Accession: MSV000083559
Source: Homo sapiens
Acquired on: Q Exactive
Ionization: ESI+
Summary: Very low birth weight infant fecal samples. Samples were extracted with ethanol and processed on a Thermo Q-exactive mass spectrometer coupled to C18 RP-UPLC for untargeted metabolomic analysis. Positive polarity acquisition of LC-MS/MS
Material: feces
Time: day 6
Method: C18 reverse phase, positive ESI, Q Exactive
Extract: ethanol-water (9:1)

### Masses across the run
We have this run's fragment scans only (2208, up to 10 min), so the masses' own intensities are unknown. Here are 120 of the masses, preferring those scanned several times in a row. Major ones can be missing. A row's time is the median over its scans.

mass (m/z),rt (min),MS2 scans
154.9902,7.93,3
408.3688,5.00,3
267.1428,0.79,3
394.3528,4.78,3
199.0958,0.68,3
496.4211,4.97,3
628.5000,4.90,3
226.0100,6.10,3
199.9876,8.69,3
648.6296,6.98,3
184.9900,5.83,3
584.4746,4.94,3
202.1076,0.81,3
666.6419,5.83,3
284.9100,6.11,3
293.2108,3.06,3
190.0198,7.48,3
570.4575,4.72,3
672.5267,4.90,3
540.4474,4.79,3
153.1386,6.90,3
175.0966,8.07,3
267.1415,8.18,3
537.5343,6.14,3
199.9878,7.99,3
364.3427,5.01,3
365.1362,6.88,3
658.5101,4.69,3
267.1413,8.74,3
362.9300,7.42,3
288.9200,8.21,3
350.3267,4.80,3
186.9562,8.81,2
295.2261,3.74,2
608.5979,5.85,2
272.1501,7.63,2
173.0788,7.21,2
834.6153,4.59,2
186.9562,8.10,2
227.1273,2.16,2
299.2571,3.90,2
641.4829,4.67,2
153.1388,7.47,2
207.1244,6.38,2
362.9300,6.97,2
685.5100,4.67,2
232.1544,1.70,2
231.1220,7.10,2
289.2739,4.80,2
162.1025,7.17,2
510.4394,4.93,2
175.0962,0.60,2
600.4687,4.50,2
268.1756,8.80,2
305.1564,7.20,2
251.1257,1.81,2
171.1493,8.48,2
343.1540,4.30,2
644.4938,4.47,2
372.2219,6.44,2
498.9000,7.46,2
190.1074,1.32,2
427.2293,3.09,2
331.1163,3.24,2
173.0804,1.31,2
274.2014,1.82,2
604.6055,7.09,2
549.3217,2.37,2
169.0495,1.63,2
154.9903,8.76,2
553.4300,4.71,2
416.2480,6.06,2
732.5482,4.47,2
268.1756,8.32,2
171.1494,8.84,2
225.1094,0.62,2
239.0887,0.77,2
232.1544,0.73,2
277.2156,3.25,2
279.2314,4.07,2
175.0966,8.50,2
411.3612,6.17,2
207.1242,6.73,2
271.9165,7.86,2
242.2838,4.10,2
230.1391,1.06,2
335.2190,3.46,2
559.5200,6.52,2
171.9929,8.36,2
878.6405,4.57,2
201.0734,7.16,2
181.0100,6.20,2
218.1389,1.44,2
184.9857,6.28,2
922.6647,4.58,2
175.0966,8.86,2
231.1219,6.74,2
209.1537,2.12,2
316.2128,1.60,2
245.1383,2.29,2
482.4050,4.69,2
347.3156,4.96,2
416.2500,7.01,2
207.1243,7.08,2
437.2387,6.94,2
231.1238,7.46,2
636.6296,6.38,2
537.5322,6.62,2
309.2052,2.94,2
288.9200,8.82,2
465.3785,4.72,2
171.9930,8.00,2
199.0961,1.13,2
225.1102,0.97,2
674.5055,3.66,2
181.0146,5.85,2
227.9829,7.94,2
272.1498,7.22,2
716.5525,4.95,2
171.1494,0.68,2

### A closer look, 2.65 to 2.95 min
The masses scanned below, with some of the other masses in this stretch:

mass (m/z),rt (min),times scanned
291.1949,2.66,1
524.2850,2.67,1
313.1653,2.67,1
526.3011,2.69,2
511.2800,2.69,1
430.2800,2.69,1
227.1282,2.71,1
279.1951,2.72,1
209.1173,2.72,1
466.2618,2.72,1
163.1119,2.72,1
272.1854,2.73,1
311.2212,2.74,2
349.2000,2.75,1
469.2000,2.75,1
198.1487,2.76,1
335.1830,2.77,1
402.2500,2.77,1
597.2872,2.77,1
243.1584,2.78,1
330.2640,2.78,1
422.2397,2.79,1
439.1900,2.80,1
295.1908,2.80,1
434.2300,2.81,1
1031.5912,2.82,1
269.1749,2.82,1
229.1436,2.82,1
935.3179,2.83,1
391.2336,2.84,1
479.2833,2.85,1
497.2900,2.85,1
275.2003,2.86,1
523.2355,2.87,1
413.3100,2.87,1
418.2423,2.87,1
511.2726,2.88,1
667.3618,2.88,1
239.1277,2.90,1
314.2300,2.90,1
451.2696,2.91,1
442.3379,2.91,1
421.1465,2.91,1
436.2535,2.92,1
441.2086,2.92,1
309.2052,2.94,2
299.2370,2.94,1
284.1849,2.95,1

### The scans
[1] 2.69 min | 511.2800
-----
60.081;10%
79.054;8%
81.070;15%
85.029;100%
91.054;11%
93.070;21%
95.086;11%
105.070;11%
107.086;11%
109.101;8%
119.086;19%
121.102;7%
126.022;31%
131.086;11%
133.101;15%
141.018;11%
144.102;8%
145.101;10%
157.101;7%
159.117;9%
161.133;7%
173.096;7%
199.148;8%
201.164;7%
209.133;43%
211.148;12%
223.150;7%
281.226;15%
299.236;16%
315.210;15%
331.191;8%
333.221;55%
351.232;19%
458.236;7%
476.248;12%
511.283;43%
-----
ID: By mass alone: 161.133 C12H17+, 159.117 C12H15+, 157.101 C12H13+, 145.101 C11H13+, 131.086 C10H11+, 121.102 C9H13+, 119.086 C9H11+, 109.101 C8H13+, 107.086 C8H11+, 105.070 C8H9+, 95.086 C7H11+, 93.070 C7H9+, 91.054 C7H7+, 85.029 C4H5O2+, 81.070 C6H9+, 79.054 C6H7+, 60.081 C3H10N+. Often a marker: 85.029 (the acylcarnitine marker); isomers are possible. Formula candidates: C29H39N2O6+ 0.18. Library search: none.

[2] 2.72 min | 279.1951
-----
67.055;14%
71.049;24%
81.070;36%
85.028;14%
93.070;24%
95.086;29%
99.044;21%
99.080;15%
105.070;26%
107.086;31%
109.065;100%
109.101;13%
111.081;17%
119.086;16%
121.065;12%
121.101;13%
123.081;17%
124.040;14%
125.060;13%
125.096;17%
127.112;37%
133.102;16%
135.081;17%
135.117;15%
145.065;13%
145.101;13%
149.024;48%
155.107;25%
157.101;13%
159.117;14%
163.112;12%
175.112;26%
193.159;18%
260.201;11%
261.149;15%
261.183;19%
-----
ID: Ion formula C17H27O3+; adduct and structure open.
Peaks:
  m/z 67.055 C5H7+
  m/z 71.049 C4H7O+
  m/z 81.070 C6H9+
  m/z 85.028 C4H5O2+
  m/z 93.070 C7H9+
  m/z 95.086 C7H11+
  m/z 99.044 C5H7O2+
  m/z 99.080 C6H11O+
  m/z 105.070 C8H9+
  m/z 107.086 C8H11+
  m/z 109.065 C7H9O+
  m/z 109.101 C8H13+
  m/z 111.081 C7H11O+
  m/z 119.086 C9H11+
  m/z 121.065 C8H9O+
  m/z 121.101 C9H13+
  m/z 123.081 C8H11O+
  m/z 125.060 C7H9O2+
  m/z 125.096 C8H13O+
  m/z 127.112 C8H15O+
  m/z 135.081 C9H11O+
  m/z 135.117 C10H15+
  m/z 145.065 C10H9O+
  m/z 145.101 C11H13+
  m/z 155.107 C9H15O2+
  m/z 159.117 C12H15+
  m/z 163.112 C11H15O+
  m/z 175.112 C12H15O+
  m/z 193.159 C13H21O+

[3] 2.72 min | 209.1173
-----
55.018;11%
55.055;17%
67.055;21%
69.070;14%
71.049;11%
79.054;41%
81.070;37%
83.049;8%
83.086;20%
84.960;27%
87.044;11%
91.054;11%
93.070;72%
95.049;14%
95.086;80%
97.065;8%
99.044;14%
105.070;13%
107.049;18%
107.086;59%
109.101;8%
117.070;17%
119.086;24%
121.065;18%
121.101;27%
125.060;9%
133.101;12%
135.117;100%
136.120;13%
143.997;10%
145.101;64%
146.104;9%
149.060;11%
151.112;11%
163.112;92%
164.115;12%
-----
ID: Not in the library, but it fragments like Dihydroactinidiolide (CC1(C)CCCC2(C)OC(=O)C=C12) offset by +27.9949 = +CO. Likely C12H16O3, observed as [M+H]+. The link is tentative.
Peaks:
  m/z 55.018 C3H3O+
  m/z 55.055 C4H7+
  m/z 67.055 C5H7+
  m/z 69.070 C5H9+
  m/z 71.049 C4H7O+
  m/z 79.054 C6H7+
  m/z 81.070 C6H9+
  m/z 83.049 C5H7O+
  m/z 87.044 C4H7O2+
  m/z 91.054 C7H7+
  m/z 93.070 C7H9+
  m/z 95.049 C6H7O+
  m/z 95.086 C7H11+
  m/z 97.065 C6H9O+
  m/z 105.070 C8H9+
  m/z 107.049 C7H7O+
  m/z 107.086 C8H11+
  m/z 109.101 C8H13+
  m/z 117.070 C9H9+
  m/z 119.086 C9H11+
  m/z 121.065 C8H9O+
  m/z 121.101 C9H13+
  m/z 125.060 C7H9O2+
  m/z 135.117 C10H15+
  m/z 145.101 C11H13+
  m/z 149.060 C9H9O2+
  m/z 163.112 C11H15O+

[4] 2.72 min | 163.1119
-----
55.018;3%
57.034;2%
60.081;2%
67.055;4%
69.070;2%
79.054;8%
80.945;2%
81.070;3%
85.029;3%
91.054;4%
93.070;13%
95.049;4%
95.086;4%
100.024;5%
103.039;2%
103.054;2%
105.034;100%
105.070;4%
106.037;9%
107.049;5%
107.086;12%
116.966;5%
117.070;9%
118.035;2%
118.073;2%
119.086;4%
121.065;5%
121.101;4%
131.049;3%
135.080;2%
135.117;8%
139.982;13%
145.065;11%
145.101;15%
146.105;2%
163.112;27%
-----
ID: Ion formula C11H15O+; adduct and structure open.
Peaks:
  m/z 79.054 C6H7+
  m/z 91.054 C7H7+
  m/z 93.070 C7H9+
  m/z 95.049 C6H7O+
  m/z 95.086 C7H11+
  m/z 105.034 C7H5O+
  m/z 107.049 C7H7O+
  m/z 107.086 C8H11+
  m/z 117.070 C9H9+
  m/z 119.086 C9H11+
  m/z 121.065 C8H9O+
  m/z 121.101 C9H13+
  m/z 135.117 C10H15+
  m/z 145.101 C11H13+
  m/z 163.112 C11H15O+ precursor

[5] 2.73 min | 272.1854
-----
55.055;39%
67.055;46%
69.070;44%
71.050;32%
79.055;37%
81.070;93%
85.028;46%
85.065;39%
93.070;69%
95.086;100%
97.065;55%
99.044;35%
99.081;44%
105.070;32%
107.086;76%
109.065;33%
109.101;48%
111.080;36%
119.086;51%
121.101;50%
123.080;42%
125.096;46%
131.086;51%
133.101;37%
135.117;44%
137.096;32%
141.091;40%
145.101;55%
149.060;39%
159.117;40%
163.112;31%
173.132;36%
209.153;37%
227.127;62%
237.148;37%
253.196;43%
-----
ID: Ion formula C14H26NO4+; adduct and structure open.
Peaks:
  m/z 55.055 C4H7+
  m/z 67.055 C5H7+
  m/z 69.070 C5H9+
  m/z 71.050 C4H7O+
  m/z 79.055 C6H7+
  m/z 81.070 C6H9+
  m/z 85.028 C4H5O2+
  m/z 85.065 C5H9O+
  m/z 93.070 C7H9+
  m/z 95.086 C7H11+
  m/z 97.065 C6H9O+
  m/z 99.044 C5H7O2+
  m/z 99.081 C6H11O+
  m/z 105.070 C8H9+
  m/z 107.086 C8H11+
  m/z 109.065 C7H9O+
  m/z 109.101 C8H13+
  m/z 111.080 C7H11O+
  m/z 119.086 C9H11+
  m/z 121.101 C9H13+
  m/z 123.080 C8H11O+
  m/z 125.096 C8H13O+
  m/z 131.086 C10H11+
  m/z 135.117 C10H15+
  m/z 137.096 C9H13O+
  m/z 141.091 C8H13O2+
  m/z 145.101 C11H13+
  m/z 149.060 C9H9O2+
  m/z 159.117 C12H15+
  m/z 163.112 C11H15O+
  m/z 173.132 C13H17+
  m/z 209.153 C13H21O2+
  m/z 227.127 C12H19O4+
  m/z 237.148 C14H21O3+

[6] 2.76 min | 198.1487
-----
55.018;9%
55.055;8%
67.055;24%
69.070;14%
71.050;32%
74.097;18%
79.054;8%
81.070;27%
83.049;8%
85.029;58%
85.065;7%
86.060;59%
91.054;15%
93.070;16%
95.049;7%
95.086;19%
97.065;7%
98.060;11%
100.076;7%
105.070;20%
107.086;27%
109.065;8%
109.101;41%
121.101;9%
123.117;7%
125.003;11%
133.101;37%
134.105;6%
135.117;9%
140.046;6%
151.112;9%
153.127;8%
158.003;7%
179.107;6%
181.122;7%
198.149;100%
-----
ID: Best ion formula, uncertain: C11H20NO2+.
Peaks:
  m/z 55.018 C3H3O+
  m/z 55.055 C4H7+
  m/z 67.055 C5H7+
  m/z 69.070 C5H9+
  m/z 71.050 C4H7O+
  m/z 74.097 C4H12N+
  m/z 79.054 C6H7+
  m/z 81.070 C6H9+
  m/z 83.049 C5H7O+
  m/z 85.029 C4H5O2+
  m/z 85.065 C5H9O+
  m/z 86.060 C4H8NO+
  m/z 91.054 C7H7+
  m/z 93.070 C7H9+
  m/z 95.049 C6H7O+
  m/z 95.086 C7H11+
  m/z 97.065 C6H9O+
  m/z 98.060 C5H8NO+
  m/z 100.076 C5H10NO+
  m/z 105.070 C8H9+
  m/z 107.086 C8H11+
  m/z 109.065 C7H9O+
  m/z 109.101 C8H13+
  m/z 121.101 C9H13+
  m/z 123.117 C9H15+
  m/z 135.117 C10H15+
  m/z 151.112 C10H15O+
  m/z 153.127 C10H17O+
  m/z 181.122 C11H17O2+
  m/z 198.149 C11H20NO2+ precursor

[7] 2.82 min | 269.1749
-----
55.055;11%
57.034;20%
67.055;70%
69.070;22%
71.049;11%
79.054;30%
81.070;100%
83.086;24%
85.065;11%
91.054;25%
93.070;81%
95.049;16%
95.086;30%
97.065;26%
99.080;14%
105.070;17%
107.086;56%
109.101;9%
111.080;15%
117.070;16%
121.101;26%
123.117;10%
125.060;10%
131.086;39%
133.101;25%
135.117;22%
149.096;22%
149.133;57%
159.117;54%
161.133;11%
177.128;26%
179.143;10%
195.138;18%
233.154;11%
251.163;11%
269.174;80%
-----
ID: Ion formula C15H25O4+; adduct and structure open.
Peaks:
  m/z 55.055 C4H7+
  m/z 57.034 C3H5O+
  m/z 67.055 C5H7+
  m/z 69.070 C5H9+
  m/z 71.049 C4H7O+
  m/z 79.054 C6H7+
  m/z 81.070 C6H9+
  m/z 83.086 C6H11+
  m/z 85.065 C5H9O+
  m/z 91.054 C7H7+
  m/z 93.070 C7H9+
  m/z 95.049 C6H7O+
  m/z 95.086 C7H11+
  m/z 97.065 C6H9O+
  m/z 99.080 C6H11O+
  m/z 105.070 C8H9+
  m/z 107.086 C8H11+
  m/z 109.101 C8H13+
  m/z 111.080 C7H11O+
  m/z 117.070 C9H9+
  m/z 121.101 C9H13+
  m/z 123.117 C9H15+
  m/z 125.060 C7H9O2+
  m/z 131.086 C10H11+
  m/z 135.117 C10H15+
  m/z 149.096 C10H13O+
  m/z 149.133 C11H17+
  m/z 159.117 C12H15+
  m/z 161.133 C12H17+
  m/z 177.128 C12H17O+
  m/z 179.143 C12H19O+
  m/z 195.138 C12H19O2+
  m/z 233.154 C15H21O2+
  m/z 251.163 C15H23O3+
  m/z 269.174 C15H25O4+ precursor

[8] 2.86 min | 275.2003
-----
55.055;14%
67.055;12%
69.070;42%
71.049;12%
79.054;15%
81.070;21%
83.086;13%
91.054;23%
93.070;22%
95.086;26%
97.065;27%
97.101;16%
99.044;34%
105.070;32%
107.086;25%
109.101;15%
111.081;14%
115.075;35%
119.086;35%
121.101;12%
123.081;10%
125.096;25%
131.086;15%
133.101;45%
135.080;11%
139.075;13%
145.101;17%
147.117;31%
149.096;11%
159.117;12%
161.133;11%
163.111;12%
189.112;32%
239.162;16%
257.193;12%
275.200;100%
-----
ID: Ion formula C18H27O2+; adduct and structure open. Likely class: Fatty Acyls.
Peaks:
  m/z 55.055 C4H7+
  m/z 67.055 C5H7+
  m/z 69.070 C5H9+
  m/z 71.049 C4H7O+
  m/z 79.054 C6H7+
  m/z 81.070 C6H9+
  m/z 83.086 C6H11+
  m/z 91.054 C7H7+
  m/z 93.070 C7H9+
  m/z 95.086 C7H11+
  m/z 97.065 C6H9O+
  m/z 97.101 C7H13+
  m/z 99.044 C5H7O2+
  m/z 105.070 C8H9+
  m/z 107.086 C8H11+
  m/z 109.101 C8H13+
  m/z 111.081 C7H11O+
  m/z 115.075 C6H11O2+
  m/z 119.086 C9H11+
  m/z 121.101 C9H13+
  m/z 123.081 C8H11O+
  m/z 125.096 C8H13O+
  m/z 131.086 C10H11+
  m/z 135.080 C9H11O+
  m/z 139.075 C8H11O2+
  m/z 145.101 C11H13+
  m/z 147.117 C11H15+
  m/z 149.096 C10H13O+
  m/z 159.117 C12H15+
  m/z 161.133 C12H17+
  m/z 163.111 C11H15O+
  m/z 275.200 C18H27O2+ precursor

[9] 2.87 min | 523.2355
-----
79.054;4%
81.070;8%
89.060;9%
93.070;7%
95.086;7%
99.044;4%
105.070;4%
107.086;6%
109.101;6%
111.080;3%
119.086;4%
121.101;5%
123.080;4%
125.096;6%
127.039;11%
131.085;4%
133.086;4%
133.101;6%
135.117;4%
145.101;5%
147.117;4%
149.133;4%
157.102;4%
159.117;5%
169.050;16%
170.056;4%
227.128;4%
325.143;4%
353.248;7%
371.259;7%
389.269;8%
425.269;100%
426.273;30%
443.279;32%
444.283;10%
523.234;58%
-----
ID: Precursor loses SO3 to 443.279. By mass alone: 145.101 C11H13+, 121.101 C9H13+, 109.101 C8H13+, 107.086 C8H11+, 95.086 C7H11+, 93.070 C7H9+, 89.060 C4H9O2+, 81.070 C6H9+. No formula scored well. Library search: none.

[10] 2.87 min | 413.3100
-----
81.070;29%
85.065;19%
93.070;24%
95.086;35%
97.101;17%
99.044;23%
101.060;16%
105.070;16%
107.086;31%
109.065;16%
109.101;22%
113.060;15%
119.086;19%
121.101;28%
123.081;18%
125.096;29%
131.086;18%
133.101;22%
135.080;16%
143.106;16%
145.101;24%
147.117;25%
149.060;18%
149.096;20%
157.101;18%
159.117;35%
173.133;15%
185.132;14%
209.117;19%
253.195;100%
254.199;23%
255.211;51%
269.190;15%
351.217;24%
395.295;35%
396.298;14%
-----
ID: By mass alone: 173.133 C13H17+, 159.117 C12H15+, 157.101 C12H13+, 147.117 C11H15+, 145.101 C11H13+, 131.086 C10H11+, 121.101 C9H13+, 119.086 C9H11+, 109.101 C8H13+, 107.086 C8H11+, 105.070 C8H9+, 97.101 C7H13+, 95.086 C7H11+, 93.070 C7H9+, 81.070 C6H9+. No formula scored well. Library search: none.

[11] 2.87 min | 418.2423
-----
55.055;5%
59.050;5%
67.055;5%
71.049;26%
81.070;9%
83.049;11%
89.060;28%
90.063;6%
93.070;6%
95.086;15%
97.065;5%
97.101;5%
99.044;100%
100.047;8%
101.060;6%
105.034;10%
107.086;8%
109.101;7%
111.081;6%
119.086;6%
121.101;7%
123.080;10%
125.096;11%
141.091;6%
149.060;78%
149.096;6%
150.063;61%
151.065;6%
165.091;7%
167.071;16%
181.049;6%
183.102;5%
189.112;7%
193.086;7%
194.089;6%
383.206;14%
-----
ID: C20H36NO8+; most likely C20H32O8 as [M+NH4]+. No structure assigned. A better scan would help confirm this.
Peaks:
  m/z 55.055 C4H7+
  m/z 59.050 C3H7O+
  m/z 67.055 C5H7+
  m/z 71.049 C4H7O+
  m/z 81.070 C6H9+
  m/z 83.049 C5H7O+
  m/z 89.060 C4H9O2+
  m/z 93.070 C7H9+
  m/z 95.086 C7H11+
  m/z 97.065 C6H9O+
  m/z 97.101 C7H13+
  m/z 99.044 C5H7O2+
  m/z 101.060 C5H9O2+
  m/z 105.034 C7H5O+
  m/z 107.086 C8H11+
  m/z 109.101 C8H13+
  m/z 111.081 C7H11O+
  m/z 119.086 C9H11+
  m/z 121.101 C9H13+
  m/z 123.080 C8H11O+
  m/z 125.096 C8H13O+
  m/z 141.091 C8H13O2+
  m/z 149.060 C9H9O2+
  m/z 149.096 C10H13O+
  m/z 165.091 C10H13O2+
  m/z 167.071 C9H11O3+
  m/z 181.049 C9H9O4+
  m/z 183.102 C10H15O3+
  m/z 189.112 C9H17O4+
  m/z 193.086 C11H13O3+
  m/z 383.206 C20H31O7+

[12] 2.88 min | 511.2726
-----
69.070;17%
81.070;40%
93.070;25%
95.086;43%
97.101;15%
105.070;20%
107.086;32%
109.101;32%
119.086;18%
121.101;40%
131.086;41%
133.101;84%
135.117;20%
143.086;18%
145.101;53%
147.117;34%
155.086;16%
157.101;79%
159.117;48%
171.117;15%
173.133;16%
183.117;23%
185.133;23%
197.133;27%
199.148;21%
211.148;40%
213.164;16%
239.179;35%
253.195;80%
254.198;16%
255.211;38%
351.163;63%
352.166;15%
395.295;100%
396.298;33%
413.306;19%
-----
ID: C27H43O7S+; most likely C27H42O7S as [M+H]+. No structure assigned. Likely class: Steroids and steroid derivatives.
Peaks:
  m/z 69.070 C5H9+
  m/z 81.070 C6H9+
  m/z 93.070 C7H9+
  m/z 95.086 C7H11+
  m/z 97.101 C7H13+
  m/z 105.070 C8H9+
  m/z 107.086 C8H11+
  m/z 109.101 C8H13+
  m/z 119.086 C9H11+
  m/z 121.101 C9H13+
  m/z 131.086 C10H11+
  m/z 135.117 C10H15+
  m/z 143.086 C11H11+
  m/z 145.101 C11H13+
  m/z 147.117 C11H15+
  m/z 155.086 C12H11+
  m/z 157.101 C12H13+
  m/z 159.117 C12H15+
  m/z 171.117 C13H15+
  m/z 173.133 C13H17+
  m/z 183.117 C14H15+
  m/z 185.133 C14H17+
  m/z 197.133 C15H17+
  m/z 199.148 C15H19+
  m/z 211.148 C16H19+
  m/z 213.164 C16H21+
  m/z 239.179 C18H23+
  m/z 253.195 C19H25+
  m/z 255.211 C19H27+
  m/z 351.163 C19H27O4S+
  m/z 413.306 C27H41O3+

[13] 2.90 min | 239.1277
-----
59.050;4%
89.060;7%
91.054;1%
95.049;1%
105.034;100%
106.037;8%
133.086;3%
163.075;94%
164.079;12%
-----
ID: C13H19O4+; most likely C13H18O4 as [M+H]+. No structure assigned. Likely class: Benzene and substituted derivatives.
Peaks:
  m/z 89.060 C4H9O2+
  m/z 105.034 C7H5O+
  m/z 163.075 C10H11O2+

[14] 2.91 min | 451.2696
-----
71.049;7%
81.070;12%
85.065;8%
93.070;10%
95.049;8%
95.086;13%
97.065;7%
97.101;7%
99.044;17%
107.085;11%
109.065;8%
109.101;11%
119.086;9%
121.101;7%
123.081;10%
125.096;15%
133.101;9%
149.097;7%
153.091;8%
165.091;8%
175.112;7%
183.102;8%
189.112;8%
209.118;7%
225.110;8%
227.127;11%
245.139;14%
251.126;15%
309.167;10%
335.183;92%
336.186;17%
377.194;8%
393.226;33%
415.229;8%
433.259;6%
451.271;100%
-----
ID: By mass alone: 121.101 C9H13+, 119.086 C9H11+, 109.101 C8H13+, 107.085 C8H11+, 97.101 C7H13+, 95.086 C7H11+, 93.070 C7H9+, 81.070 C6H9+. No formula scored well. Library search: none.

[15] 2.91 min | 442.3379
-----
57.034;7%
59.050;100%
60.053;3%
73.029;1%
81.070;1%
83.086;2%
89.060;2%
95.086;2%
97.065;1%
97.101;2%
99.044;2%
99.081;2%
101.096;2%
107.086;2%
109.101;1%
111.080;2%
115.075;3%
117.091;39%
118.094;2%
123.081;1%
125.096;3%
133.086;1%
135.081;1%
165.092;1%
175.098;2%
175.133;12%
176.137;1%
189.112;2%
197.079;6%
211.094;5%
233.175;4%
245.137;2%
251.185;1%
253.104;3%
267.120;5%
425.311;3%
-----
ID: Likely PPG (7), CC(O)COC(C)COC(C)COC(C)COC(C)COC(C)COC(C)CO (C21H44O8, [M+NH4]+). Likely class: Organooxygen compounds.
Peaks:
  m/z 57.034 C3H5O+
  m/z 59.050 C3H7O+
  m/z 117.091 C6H13O2+
  m/z 175.133 C9H19O3+
Chance of each structure for C21H44O8 [M+NH4]+:
  84% PPG (7), CC(O)COC(C)COC(C)COC(C)COC(C)COC(C)COC(C)CO
  3% CC(O)COCC(C)OCC(C)OCC(C)OCC(C)OCC(C)OCC(C)O
  13% other

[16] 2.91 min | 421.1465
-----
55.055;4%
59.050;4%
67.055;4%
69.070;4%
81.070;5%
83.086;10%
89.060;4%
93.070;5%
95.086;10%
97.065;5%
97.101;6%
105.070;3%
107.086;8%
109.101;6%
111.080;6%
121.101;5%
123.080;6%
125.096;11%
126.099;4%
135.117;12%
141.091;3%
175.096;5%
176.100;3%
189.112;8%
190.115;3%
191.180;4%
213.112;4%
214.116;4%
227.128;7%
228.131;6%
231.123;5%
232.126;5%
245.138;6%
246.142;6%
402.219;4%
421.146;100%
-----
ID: Best ion formula, uncertain: C19H26NaO9+. This ion alone may not settle the call.
Peaks:
  m/z 55.055 C4H7+
  m/z 59.050 C3H7O+
  m/z 67.055 C5H7+
  m/z 69.070 C5H9+
  m/z 81.070 C6H9+
  m/z 83.086 C6H11+
  m/z 89.060 C4H9O2+
  m/z 93.070 C7H9+
  m/z 95.086 C7H11+
  m/z 97.065 C6H9O+
  m/z 97.101 C7H13+
  m/z 105.070 C8H9+
  m/z 107.086 C8H11+
  m/z 109.101 C8H13+
  m/z 111.080 C7H11O+
  m/z 121.101 C9H13+
  m/z 123.080 C8H11O+
  m/z 125.096 C8H13O+
  m/z 135.117 C10H15+
  m/z 141.091 C8H13O2+
  m/z 175.096 C8H15O4+
  m/z 189.112 C9H17O4+
  m/z 191.180 C14H23+
  m/z 213.112 C11H17O4+
  m/z 227.128 C12H19O4+
  m/z 231.123 C11H19O5+
  m/z 232.126 C18H16+•
  m/z 245.138 C12H21O5+
  m/z 421.146 C19H26NaO9+ precursor

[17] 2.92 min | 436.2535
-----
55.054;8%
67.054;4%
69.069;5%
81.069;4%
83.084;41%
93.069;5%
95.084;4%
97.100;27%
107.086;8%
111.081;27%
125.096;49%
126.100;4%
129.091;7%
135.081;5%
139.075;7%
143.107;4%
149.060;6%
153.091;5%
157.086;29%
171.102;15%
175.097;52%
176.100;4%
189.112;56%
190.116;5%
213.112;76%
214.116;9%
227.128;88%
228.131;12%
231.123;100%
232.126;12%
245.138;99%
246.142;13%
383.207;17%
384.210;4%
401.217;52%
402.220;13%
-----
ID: Best ion formula, uncertain: C20H38NO9+.
Peaks:
  m/z 55.054 C4H7+
  m/z 67.054 C5H7+
  m/z 69.069 C5H9+
  m/z 83.084 C6H11+
  m/z 95.084 C7H11+
  m/z 107.086 C8H11+
  m/z 111.081 C7H11O+
  m/z 125.096 C8H13O+
  m/z 129.091 C7H13O2+
  m/z 135.081 C9H11O+
  m/z 139.075 C8H11O2+
  m/z 149.060 C9H9O2+
  m/z 153.091 C9H13O2+
  m/z 157.086 C8H13O3+
  m/z 171.102 C9H15O3+
  m/z 175.097 C8H15O4+
  m/z 189.112 C9H17O4+
  m/z 213.112 C11H17O4+
  m/z 227.128 C12H19O4+
  m/z 231.123 C11H19O5+
  m/z 245.138 C12H21O5+
  m/z 383.207 C20H31O7+
  m/z 401.217 C20H33O8+

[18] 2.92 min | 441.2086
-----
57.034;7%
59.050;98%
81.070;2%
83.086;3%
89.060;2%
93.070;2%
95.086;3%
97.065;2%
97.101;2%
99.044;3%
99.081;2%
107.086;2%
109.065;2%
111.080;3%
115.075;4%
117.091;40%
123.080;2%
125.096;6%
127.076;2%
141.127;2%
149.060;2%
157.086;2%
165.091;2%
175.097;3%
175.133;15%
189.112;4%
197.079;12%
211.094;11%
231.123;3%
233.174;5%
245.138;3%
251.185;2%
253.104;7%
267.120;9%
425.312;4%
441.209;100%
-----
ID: C20H34NaO9+; most likely C20H34O9 as [M+Na]+. No structure assigned.
Peaks:
  m/z 57.034 C3H5O+
  m/z 59.050 C3H7O+
  m/z 117.091 C6H13O2+
  m/z 125.096 C8H13O+
  m/z 175.133 C9H19O3+
  m/z 197.079 C8H14NaO4+
  m/z 211.094 C9H16NaO4+
  m/z 233.174 C12H25O4+
  m/z 253.104 C11H18NaO5+
  m/z 267.120 C12H20NaO5+
  m/z 441.209 C20H34NaO9+ precursor

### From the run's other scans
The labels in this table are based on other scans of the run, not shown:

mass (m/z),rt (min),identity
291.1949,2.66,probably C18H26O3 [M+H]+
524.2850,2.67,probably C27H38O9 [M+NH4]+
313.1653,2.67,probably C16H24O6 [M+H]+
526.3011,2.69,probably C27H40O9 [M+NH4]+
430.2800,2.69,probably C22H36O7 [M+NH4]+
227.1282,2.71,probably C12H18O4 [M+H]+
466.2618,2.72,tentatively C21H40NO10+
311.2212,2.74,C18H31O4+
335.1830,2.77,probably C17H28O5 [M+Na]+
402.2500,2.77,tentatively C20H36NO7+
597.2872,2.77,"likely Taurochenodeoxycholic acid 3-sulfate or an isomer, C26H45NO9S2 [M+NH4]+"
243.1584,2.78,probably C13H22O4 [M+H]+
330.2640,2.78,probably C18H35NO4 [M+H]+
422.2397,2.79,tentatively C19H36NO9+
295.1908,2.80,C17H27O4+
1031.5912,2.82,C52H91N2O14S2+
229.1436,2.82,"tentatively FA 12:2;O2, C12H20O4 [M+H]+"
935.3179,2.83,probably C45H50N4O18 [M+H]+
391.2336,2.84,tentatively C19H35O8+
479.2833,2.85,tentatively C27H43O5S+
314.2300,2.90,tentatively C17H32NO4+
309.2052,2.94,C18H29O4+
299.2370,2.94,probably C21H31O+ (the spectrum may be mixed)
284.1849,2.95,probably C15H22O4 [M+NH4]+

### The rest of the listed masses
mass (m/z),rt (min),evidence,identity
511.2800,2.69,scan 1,unknown
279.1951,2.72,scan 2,C17H27O3+
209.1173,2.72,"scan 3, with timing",probably [M+H-H2O]+ of the molecule that gives 227.1282 (C12H18O4)
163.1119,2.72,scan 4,C11H15O+
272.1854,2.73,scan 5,C14H26NO4+
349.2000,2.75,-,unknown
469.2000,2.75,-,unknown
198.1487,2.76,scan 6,tentatively C11H20NO2+
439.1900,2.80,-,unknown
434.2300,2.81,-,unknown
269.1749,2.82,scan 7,C15H25O4+
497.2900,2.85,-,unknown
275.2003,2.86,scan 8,C18H27O2+
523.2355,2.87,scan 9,unknown
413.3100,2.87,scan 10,unknown
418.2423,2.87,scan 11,probably C20H32O8 [M+NH4]+
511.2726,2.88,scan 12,probably C27H42O7S [M+H]+
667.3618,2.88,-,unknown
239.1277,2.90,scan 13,probably C13H18O4 [M+H]+
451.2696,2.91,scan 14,unknown
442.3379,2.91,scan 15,"likely PPG (7), C21H44O8 [M+NH4]+, usually a lab contaminant"
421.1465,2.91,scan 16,tentatively C19H26NaO9+
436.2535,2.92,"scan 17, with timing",probably [M+NH4]+ of the molecule that gives 441.2086 (C20H34O9)
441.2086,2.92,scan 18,probably C20H34O9 [M+Na]+

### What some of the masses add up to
- At 2.71 min, 2 masses probably come from one molecule, C12H18O4: 227.1282 [M+H]+ and 209.1173 [M+H-H2O]+.
- At 2.92 min, 2 masses probably come from one molecule, C20H34O9: 441.2086 [M+Na]+ and 436.2535 [M+NH4]+.